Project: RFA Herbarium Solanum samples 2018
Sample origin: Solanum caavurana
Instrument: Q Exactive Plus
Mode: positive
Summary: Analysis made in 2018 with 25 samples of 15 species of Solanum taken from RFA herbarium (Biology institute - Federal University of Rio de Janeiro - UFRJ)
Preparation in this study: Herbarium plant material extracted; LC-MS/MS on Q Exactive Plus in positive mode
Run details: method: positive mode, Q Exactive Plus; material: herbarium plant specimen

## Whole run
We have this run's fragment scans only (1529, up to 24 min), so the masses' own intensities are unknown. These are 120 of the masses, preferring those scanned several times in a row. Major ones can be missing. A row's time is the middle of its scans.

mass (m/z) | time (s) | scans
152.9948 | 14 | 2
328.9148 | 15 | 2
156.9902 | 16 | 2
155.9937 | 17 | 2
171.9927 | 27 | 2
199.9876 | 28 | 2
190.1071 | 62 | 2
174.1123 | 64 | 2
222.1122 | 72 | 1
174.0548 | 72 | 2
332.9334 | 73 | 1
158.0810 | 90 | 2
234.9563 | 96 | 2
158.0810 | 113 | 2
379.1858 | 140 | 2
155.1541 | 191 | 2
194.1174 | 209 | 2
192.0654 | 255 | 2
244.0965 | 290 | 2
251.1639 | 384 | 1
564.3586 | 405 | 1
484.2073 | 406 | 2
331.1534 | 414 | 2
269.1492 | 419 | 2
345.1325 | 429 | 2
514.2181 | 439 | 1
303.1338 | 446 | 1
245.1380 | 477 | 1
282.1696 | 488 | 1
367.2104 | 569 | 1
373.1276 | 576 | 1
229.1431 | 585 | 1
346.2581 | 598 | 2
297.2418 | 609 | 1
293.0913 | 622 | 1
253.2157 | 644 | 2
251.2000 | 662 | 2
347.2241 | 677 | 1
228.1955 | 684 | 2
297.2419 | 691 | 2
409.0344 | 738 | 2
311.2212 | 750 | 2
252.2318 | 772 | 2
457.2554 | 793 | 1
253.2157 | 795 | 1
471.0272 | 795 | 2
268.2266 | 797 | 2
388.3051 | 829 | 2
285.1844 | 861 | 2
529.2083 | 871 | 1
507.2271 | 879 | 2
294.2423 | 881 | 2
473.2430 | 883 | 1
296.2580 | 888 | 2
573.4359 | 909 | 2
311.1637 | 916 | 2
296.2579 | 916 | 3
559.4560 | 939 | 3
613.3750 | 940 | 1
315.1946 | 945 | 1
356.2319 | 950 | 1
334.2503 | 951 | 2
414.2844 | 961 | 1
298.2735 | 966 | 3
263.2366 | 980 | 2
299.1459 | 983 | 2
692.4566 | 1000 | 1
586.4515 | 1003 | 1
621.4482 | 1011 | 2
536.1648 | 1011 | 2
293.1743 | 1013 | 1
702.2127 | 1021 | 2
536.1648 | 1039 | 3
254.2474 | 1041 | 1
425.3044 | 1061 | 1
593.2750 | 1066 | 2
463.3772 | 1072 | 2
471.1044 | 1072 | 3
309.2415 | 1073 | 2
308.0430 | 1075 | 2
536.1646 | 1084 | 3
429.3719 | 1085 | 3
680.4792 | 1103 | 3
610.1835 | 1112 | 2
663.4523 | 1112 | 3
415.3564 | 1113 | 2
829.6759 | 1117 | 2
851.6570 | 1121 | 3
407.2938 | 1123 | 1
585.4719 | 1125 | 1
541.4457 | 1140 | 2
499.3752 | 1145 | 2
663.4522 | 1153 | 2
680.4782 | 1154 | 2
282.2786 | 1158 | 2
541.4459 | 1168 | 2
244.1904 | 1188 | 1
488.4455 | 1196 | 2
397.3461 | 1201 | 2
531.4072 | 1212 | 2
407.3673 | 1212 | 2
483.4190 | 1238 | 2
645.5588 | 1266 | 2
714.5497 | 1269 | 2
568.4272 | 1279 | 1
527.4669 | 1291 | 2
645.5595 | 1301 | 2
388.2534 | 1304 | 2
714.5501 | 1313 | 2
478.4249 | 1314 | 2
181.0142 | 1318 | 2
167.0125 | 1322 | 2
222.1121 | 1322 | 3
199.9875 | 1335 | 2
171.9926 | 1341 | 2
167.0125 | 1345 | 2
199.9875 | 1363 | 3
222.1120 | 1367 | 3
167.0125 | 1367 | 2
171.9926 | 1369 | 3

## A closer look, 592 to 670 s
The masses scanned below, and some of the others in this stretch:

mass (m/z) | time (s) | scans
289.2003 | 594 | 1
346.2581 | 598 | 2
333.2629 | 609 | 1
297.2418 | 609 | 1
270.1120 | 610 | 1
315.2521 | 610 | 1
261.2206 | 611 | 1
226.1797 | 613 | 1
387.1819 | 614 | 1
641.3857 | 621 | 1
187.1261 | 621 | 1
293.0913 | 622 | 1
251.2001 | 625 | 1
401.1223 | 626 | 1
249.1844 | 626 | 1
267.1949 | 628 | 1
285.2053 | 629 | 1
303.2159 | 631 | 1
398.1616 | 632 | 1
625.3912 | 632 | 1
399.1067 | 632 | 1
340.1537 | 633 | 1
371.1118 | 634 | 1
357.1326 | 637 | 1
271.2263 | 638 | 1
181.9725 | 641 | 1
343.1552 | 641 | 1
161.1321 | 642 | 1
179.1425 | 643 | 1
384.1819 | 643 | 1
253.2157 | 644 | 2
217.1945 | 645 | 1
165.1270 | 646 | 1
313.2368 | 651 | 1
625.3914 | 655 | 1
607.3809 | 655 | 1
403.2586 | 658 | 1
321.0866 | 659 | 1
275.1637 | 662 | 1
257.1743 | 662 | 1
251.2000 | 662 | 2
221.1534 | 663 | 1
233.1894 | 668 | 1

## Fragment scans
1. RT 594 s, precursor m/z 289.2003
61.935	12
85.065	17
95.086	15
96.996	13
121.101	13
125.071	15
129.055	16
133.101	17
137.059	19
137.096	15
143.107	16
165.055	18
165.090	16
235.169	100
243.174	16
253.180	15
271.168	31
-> Ion formula C15H29O5+; adduct and structure open. Another ion of the same compound would help confirm this. Confidence 0.93.

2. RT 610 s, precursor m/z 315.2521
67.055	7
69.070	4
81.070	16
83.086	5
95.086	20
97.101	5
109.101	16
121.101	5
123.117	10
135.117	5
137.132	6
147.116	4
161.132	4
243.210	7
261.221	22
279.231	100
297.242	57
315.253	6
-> Peaks explained: 297.242 C18H33O3+, 279.231 C18H31O2+, 261.221 C18H29O+, 95.086 C7H11+. Ion formula C18H35O4+; adduct and structure open. Confidence 1.00.

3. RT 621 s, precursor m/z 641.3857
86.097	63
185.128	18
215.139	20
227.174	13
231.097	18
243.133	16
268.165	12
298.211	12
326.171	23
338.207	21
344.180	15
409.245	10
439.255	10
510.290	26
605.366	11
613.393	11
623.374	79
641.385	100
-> Assigned product ions: 623.374 C30H51N6O8+, 338.207 C17H28N3O4+, 326.171 C15H24N3O5+, 215.139 C10H19N2O3+, 185.128 C9H17N2O2+, 86.097 C5H12N+. Ion C30H53N6O9+, likely [M+H]+ of C30H52N6O9; structure open. Confidence 0.99.

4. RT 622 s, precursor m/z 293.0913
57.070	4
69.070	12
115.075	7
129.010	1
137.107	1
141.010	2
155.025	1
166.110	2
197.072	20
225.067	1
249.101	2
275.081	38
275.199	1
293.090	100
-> Mass differences fit H2O to 275.081. By mass alone: 115.075 C6H11O2+. No formula scored well. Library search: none.

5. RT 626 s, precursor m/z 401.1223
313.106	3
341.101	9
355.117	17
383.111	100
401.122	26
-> Assigned ions: 383.111 C21H19O7+, 355.117 C20H19O6+. Ion C21H21O8+, likely [M+H]+ of C21H20O8; structure open. Confidence 0.76.
Candidates for C21H20O8 [M+H]+, with the chance of each:
Nemanolone F, COc1ccc2c(c(=O)c1O)C1OC(C)(C2)Oc2c1cc(CC(C)=O)c(O)c2O 8%
COc1cc(-c2oc3c(OC)cc(CCC(=O)O)cc3c2C=O)cc(OC)c1O (in silico) 8%
none of these 84%

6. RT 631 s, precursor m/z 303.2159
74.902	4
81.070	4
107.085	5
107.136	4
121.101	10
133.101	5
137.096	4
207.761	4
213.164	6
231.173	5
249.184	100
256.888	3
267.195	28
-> Fragments: 267.195 C16H27O3+, 249.184 C16H25O2+. Ion C16H31O5+, likely [M+H]+ of C16H30O5; structure open. Confidence 0.96. Likely class: Fatty Acyls.
Candidates for C16H30O5 [M+H]+, with the chance of each:
CC(O)CCC1C(O)CC(O)C1CCCCCCC(=O)O 7%
xi-8-Hydroxyhexadecanedioic acid, O=C(O)CCCCCCCC(O)CCCCCCC(=O)O 3%
none of these 90%

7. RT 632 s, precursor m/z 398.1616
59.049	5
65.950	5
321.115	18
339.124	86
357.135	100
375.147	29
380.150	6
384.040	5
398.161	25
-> No formula scored well. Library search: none.

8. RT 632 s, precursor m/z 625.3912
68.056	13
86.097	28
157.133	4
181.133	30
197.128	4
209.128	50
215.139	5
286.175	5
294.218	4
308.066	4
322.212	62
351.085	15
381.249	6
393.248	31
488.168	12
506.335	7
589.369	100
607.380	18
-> Mass differences fit H2O to 607.380, 2 H2O to 589.369. Assigned product ions: 589.369 C30H49N6O6+, 322.212 C17H28N3O3+, 209.128 C11H17N2O2+, 181.133 C10H17N2O+. Ion formula probably C30H53N6O8+. Confidence 0.65.

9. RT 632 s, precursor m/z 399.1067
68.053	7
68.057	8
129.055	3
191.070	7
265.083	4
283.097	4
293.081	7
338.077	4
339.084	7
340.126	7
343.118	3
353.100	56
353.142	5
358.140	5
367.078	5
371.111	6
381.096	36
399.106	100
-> Mass differences fit H2O to 381.096, CO to 371.111, CH2O2 to 353.100. Peaks explained: 381.096 C21H17O7+, 371.111 C20H19O7+, 293.081 C18H13O4+, 191.070 C11H11O3+, 129.055 C6H9O3+. Ion formula C21H19O8+; adduct and structure open.

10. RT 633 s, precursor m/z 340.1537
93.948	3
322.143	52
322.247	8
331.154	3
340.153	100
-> Mass differences fit H2O to 322.143. Ion C20H22NO4+, likely [M+H]+ of C20H21NO4; structure open. Confidence 0.70.

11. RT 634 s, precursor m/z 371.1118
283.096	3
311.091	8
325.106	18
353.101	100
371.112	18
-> Fragment formulas: 353.101 C20H17O6+, 325.106 C19H17O5+, 311.091 C18H15O5+. Ion C20H19O7+, likely [M+H]+ of C20H18O7; structure open. Confidence 0.94.

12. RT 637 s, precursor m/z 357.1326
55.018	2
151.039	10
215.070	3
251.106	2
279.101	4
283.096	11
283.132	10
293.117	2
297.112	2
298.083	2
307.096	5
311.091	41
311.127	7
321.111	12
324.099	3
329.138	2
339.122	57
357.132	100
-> Fragments: 339.122 C20H19O5+, 321.111 C20H17O4+, 311.127 C19H19O4+, 311.091 C18H15O5+, 307.096 C19H15O4+, 283.132 C18H19O3+. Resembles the [M+H]+ spectrum of 3,6-dihydroxy-8-methoxy-3-methyl-2,4-dihydrobenzo[a]anthracene-1,7,12-trione (COc1cccc2c1C(=O)c1c(O)cc3c(c1C2=O)C(=O)CC(C)(O)C3, m/z 353.1020); the precursor differs by +H4. Ion C20H21O6+, neutral C20H20O6. The scaffold is a hypothesis.

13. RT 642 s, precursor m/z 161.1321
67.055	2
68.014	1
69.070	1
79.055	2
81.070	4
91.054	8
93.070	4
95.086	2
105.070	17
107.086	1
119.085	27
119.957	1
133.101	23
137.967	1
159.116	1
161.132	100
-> Fragments: 133.101 C10H13+, 119.085 C9H11+, 105.070 C8H9+, 91.054 C7H7+. Ion formula C12H17+; adduct and structure open. Confidence 0.99.

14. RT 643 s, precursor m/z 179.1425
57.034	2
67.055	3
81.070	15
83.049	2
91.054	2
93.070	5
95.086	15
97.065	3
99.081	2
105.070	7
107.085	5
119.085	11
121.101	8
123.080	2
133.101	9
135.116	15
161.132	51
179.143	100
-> Fragments: 161.132 C12H17+, 135.116 C10H15+, 133.101 C10H13+, 119.085 C9H11+, 95.086 C7H11+, 81.070 C6H9+. Ion formula C12H19O+; adduct and structure open. Confidence 1.00.

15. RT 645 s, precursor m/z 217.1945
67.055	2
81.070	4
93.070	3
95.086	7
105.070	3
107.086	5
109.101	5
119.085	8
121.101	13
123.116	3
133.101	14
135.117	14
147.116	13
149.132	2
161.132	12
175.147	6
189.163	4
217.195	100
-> Assigned ions: 147.116 C11H15+, 135.117 C10H15+, 133.101 C10H13+, 121.101 C9H13+. Ion formula C16H25+; adduct and structure open. Confidence 1.00.

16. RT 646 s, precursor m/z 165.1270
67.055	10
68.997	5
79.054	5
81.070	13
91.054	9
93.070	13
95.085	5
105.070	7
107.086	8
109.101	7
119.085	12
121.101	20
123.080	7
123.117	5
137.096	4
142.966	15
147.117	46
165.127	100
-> Mass differences fit H2O to 147.117, C2H2O to 123.117, C3H6 to 123.080, C2H6O to 119.085. Fragment formulas: 147.117 C11H15+, 121.101 C9H13+, 81.070 C6H9+. Ion C11H17O+, likely [M+H]+ of C11H16O; structure open. Confidence 0.79. Likely class: Organooxygen compounds.
Candidates for C11H16O [M+H]+, with the chance of each:
bicyclo[5.3.1]undec-7-en-2-one, O=C1CCCCC2=CCCC1C2 10%
none of these 90%

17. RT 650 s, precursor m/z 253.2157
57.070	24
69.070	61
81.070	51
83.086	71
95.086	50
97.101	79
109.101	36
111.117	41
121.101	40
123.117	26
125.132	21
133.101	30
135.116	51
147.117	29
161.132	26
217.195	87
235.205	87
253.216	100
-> Assigned ions: 235.205 C16H27O+, 217.195 C16H25+, 97.101 C7H13+, 83.086 C6H11+. Ion formula C16H29O2+; adduct and structure open. Confidence 1.00.

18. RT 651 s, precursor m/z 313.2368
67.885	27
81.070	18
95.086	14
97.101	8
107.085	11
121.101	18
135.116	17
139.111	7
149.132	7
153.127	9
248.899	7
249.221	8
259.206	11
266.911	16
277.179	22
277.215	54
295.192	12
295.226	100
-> Assigned ions: 295.226 C18H31O3+, 277.215 C18H29O2+, 81.070 C6H9+. Ion formula C18H33O4+; adduct and structure open. Confidence 1.00.

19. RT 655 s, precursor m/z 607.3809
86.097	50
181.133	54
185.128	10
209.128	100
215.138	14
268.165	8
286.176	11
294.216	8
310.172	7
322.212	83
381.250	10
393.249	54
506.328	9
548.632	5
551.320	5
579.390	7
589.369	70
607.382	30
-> Assigned product ions: 589.369 C30H49N6O6+, 393.249 C20H33N4O4+, 322.212 C17H28N3O3+, 209.128 C11H17N2O2+, 181.133 C10H17N2O+, 86.097 C5H12N+. Ion formula probably C30H51N6O7+. Confidence 0.68.
Candidates for C30H50N6O7 [M+H]+, with the chance of each:
fusahexin, CC(C)CC1NC(=O)C(C)NC(=O)C(CC(C)C)NC(=O)C(CC(C)C)NC(=O)C2CCC3OC(C)C(NC1=O)C(=O)N32 10%
CCC(C)C1NC(=O)C2CC=CN2C(=O)C(C(C)O)NC(=O)C(CC(C)C)NC(=O)C(C)NC(=O)C(CC(C)C)NC1=O (in silico) 7%
none of these 83%

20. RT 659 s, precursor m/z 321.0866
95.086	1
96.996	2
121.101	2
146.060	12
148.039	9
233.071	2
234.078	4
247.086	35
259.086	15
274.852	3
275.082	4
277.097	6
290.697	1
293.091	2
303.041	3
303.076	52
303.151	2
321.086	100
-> Assigned ions: 303.076 C18H11N2O3+, 247.086 C16H11N2O+. Ion C18H13N2O4+, likely [M+H]+ of C18H12N2O4; structure open. Confidence 0.77.

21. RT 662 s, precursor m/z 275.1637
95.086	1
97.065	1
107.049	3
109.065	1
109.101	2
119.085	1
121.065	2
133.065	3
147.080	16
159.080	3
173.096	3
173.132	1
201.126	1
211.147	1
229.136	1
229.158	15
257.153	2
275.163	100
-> Assigned ions: 229.158 C16H21O+, 173.096 C12H13O+, 147.080 C10H11O+. Ion formula C17H23O3+; adduct and structure open. Confidence 1.00. Likely class: Prenol lipids.

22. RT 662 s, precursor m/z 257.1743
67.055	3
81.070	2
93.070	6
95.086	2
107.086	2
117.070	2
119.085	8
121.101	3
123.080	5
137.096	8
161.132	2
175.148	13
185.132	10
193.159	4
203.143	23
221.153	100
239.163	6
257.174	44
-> Assigned ions: 221.153 C14H21O2+, 203.143 C14H19O+, 185.132 C14H17+, 175.148 C13H19+, 137.096 C9H13O+, 119.085 C9H11+. Ion formula C14H25O4+; adduct and structure open. Confidence 1.00.

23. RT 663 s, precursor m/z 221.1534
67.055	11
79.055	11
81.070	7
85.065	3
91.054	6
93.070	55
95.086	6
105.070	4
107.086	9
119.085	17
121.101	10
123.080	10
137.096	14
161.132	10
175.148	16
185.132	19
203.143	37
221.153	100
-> Ion formula C14H21O2+; adduct and structure open. Confidence 1.00.

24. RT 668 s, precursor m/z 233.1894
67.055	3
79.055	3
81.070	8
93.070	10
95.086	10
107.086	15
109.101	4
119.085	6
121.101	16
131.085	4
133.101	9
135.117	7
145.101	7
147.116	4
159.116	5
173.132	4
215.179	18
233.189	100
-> Assigned product ions: 215.179 C16H23+, 121.101 C9H13+. Ion formula C16H25O+; adduct and structure open. Confidence 1.00.

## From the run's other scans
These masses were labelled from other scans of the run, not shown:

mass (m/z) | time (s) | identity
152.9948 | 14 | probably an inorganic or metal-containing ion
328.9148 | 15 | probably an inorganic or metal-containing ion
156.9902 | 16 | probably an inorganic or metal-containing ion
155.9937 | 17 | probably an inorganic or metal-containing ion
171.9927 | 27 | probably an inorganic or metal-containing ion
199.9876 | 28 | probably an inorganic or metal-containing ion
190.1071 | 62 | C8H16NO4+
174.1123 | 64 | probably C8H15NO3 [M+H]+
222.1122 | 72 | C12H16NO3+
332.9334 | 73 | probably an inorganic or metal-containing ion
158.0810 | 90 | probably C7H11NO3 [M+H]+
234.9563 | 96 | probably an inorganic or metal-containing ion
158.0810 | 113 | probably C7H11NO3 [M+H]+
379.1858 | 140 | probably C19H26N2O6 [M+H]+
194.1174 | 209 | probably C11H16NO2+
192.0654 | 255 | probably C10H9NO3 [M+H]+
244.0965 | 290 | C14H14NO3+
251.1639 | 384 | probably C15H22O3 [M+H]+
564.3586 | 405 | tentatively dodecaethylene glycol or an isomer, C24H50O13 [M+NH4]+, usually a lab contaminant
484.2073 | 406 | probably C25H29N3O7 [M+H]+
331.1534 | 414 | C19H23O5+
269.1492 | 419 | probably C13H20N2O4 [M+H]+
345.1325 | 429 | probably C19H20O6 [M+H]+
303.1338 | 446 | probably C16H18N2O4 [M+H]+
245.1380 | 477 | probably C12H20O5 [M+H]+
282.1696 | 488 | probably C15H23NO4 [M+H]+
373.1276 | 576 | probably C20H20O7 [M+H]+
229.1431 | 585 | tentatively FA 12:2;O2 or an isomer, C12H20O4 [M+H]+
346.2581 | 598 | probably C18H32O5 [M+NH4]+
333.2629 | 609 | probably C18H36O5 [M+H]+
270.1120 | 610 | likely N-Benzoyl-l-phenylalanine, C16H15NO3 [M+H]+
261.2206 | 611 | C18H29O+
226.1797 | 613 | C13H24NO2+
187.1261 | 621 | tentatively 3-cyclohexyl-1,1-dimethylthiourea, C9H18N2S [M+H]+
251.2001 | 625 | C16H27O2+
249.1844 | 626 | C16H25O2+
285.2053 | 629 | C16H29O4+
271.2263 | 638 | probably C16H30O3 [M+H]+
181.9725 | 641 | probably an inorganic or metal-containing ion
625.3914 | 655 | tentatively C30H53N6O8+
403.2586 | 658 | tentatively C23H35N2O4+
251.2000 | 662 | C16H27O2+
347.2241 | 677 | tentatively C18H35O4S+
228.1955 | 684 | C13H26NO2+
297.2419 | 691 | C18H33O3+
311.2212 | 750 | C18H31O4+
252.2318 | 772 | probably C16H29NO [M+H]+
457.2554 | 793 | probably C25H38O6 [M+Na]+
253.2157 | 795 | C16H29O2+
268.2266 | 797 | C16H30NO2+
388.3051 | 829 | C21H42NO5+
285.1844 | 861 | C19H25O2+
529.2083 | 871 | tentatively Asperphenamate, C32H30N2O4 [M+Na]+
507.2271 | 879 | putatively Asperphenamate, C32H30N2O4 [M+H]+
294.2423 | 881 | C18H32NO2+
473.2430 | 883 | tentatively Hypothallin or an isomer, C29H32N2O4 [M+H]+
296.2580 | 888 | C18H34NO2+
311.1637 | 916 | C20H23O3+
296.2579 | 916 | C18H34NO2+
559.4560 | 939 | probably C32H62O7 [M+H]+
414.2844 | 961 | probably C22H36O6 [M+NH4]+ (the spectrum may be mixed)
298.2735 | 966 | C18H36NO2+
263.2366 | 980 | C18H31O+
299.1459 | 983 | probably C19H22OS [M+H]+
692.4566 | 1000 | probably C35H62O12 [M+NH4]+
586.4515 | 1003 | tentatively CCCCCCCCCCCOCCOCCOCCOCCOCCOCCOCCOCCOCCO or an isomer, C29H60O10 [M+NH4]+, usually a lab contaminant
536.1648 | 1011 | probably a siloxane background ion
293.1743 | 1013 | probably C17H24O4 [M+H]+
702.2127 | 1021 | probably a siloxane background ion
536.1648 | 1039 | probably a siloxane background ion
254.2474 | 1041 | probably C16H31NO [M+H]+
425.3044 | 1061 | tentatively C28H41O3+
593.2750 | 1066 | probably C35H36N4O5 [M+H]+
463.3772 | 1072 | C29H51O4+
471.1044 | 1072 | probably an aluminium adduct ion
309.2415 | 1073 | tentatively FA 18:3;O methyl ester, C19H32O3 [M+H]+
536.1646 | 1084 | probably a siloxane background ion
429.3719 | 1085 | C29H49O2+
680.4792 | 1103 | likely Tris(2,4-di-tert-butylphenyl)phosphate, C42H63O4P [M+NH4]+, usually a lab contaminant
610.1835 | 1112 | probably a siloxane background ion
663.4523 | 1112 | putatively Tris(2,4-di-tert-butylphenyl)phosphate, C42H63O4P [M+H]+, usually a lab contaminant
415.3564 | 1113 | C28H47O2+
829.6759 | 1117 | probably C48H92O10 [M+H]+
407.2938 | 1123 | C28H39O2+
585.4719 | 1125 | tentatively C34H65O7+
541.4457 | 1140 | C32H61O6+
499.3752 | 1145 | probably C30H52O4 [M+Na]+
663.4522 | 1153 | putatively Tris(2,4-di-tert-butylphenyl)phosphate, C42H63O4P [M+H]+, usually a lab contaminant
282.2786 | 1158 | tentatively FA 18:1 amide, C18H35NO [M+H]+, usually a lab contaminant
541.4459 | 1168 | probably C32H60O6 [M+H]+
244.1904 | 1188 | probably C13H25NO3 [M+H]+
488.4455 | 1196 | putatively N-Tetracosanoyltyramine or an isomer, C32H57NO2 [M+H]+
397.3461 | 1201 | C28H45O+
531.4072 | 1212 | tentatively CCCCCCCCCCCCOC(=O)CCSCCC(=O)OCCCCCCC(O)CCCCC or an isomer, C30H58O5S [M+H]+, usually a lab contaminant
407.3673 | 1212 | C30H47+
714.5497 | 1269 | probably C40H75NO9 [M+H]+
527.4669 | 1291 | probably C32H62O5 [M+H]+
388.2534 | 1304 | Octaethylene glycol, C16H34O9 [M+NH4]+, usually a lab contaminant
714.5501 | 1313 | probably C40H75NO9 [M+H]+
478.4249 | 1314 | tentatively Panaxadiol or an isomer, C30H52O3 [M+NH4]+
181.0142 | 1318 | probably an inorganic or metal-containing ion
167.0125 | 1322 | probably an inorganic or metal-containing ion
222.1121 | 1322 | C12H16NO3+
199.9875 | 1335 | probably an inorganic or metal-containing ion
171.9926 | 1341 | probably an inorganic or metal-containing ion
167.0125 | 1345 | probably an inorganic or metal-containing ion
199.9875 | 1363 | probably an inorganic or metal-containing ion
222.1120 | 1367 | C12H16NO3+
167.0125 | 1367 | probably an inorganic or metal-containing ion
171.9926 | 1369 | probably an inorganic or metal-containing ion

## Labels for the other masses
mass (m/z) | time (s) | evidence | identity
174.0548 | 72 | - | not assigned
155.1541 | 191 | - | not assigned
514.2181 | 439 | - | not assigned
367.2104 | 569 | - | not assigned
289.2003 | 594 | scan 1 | probably C15H29O5+
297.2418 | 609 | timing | probably [M+H-2H2O]+ of the molecule that gives 333.2629 (C18H36O5)
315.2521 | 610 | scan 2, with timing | probably [M+H-H2O]+ of the molecule that gives 333.2629 (C18H36O5)
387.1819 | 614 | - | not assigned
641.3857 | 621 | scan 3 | probably C30H52N6O9 [M+H]+
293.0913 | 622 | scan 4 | not assigned
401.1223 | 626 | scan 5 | probably C21H20O8 [M+H]+
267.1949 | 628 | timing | probably [M+H-2H2O]+ of the molecule that gives 303.2159 (C16H30O5)
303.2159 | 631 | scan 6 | probably C16H30O5 [M+H]+
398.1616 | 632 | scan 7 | not assigned
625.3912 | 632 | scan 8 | tentatively C30H53N6O8+
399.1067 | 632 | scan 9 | probably C21H19O8+
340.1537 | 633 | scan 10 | probably C20H21NO4 [M+H]+
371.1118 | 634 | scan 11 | probably C20H18O7 [M+H]+
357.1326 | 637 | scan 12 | probably C20H20O6 [M+H]+
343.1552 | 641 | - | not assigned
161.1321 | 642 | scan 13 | C12H17+
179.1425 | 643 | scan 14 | C12H19O+
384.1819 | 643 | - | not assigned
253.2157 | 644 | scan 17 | C16H29O2+
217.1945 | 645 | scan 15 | C16H25+
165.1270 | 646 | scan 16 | probably C11H16O [M+H]+
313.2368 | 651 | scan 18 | C18H33O4+
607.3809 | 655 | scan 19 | tentatively C30H51N6O7+
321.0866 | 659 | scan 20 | probably C18H12N2O4 [M+H]+
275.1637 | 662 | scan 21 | C17H23O3+
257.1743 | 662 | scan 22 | C14H25O4+
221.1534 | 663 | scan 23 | C14H21O2+
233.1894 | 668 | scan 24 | C16H25O+
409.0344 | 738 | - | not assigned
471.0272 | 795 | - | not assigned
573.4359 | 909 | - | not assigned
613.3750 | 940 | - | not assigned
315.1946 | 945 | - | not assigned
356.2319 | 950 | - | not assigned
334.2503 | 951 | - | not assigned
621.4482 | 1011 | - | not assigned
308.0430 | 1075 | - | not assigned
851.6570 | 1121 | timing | probably [M+Na]+ of the molecule that gives 829.6759 (C48H92O10)
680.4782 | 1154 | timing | probably [M+NH4]+ of the molecule that gives 663.4522 (putatively Tris(2,4-di-tert-butylphenyl)phosphate), usually a lab contaminant
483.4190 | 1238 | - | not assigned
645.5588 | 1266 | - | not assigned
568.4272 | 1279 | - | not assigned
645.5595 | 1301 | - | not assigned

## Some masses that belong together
- At 609 s, 3 masses probably come from one molecule, C18H36O5: 333.2629 [M+H]+, 315.2521 [M+H-H2O]+ and 297.2418 [M+H-2H2O]+.
- At 631 s, 2 masses probably come from one molecule, C16H30O5: 303.2159 [M+H]+ and 267.1949 [M+H-2H2O]+.
- At 1117 s, 2 masses probably come from one molecule, C48H92O10: 829.6759 [M+H]+ and 851.6570 [M+Na]+.
- At 1153 s, 2 masses probably come from one molecule, putatively Tris(2,4-di-tert-butylphenyl)phosphate (C42H63O4P), usually a lab contaminant: 663.4522 [M+H]+ and 680.4782 [M+NH4]+.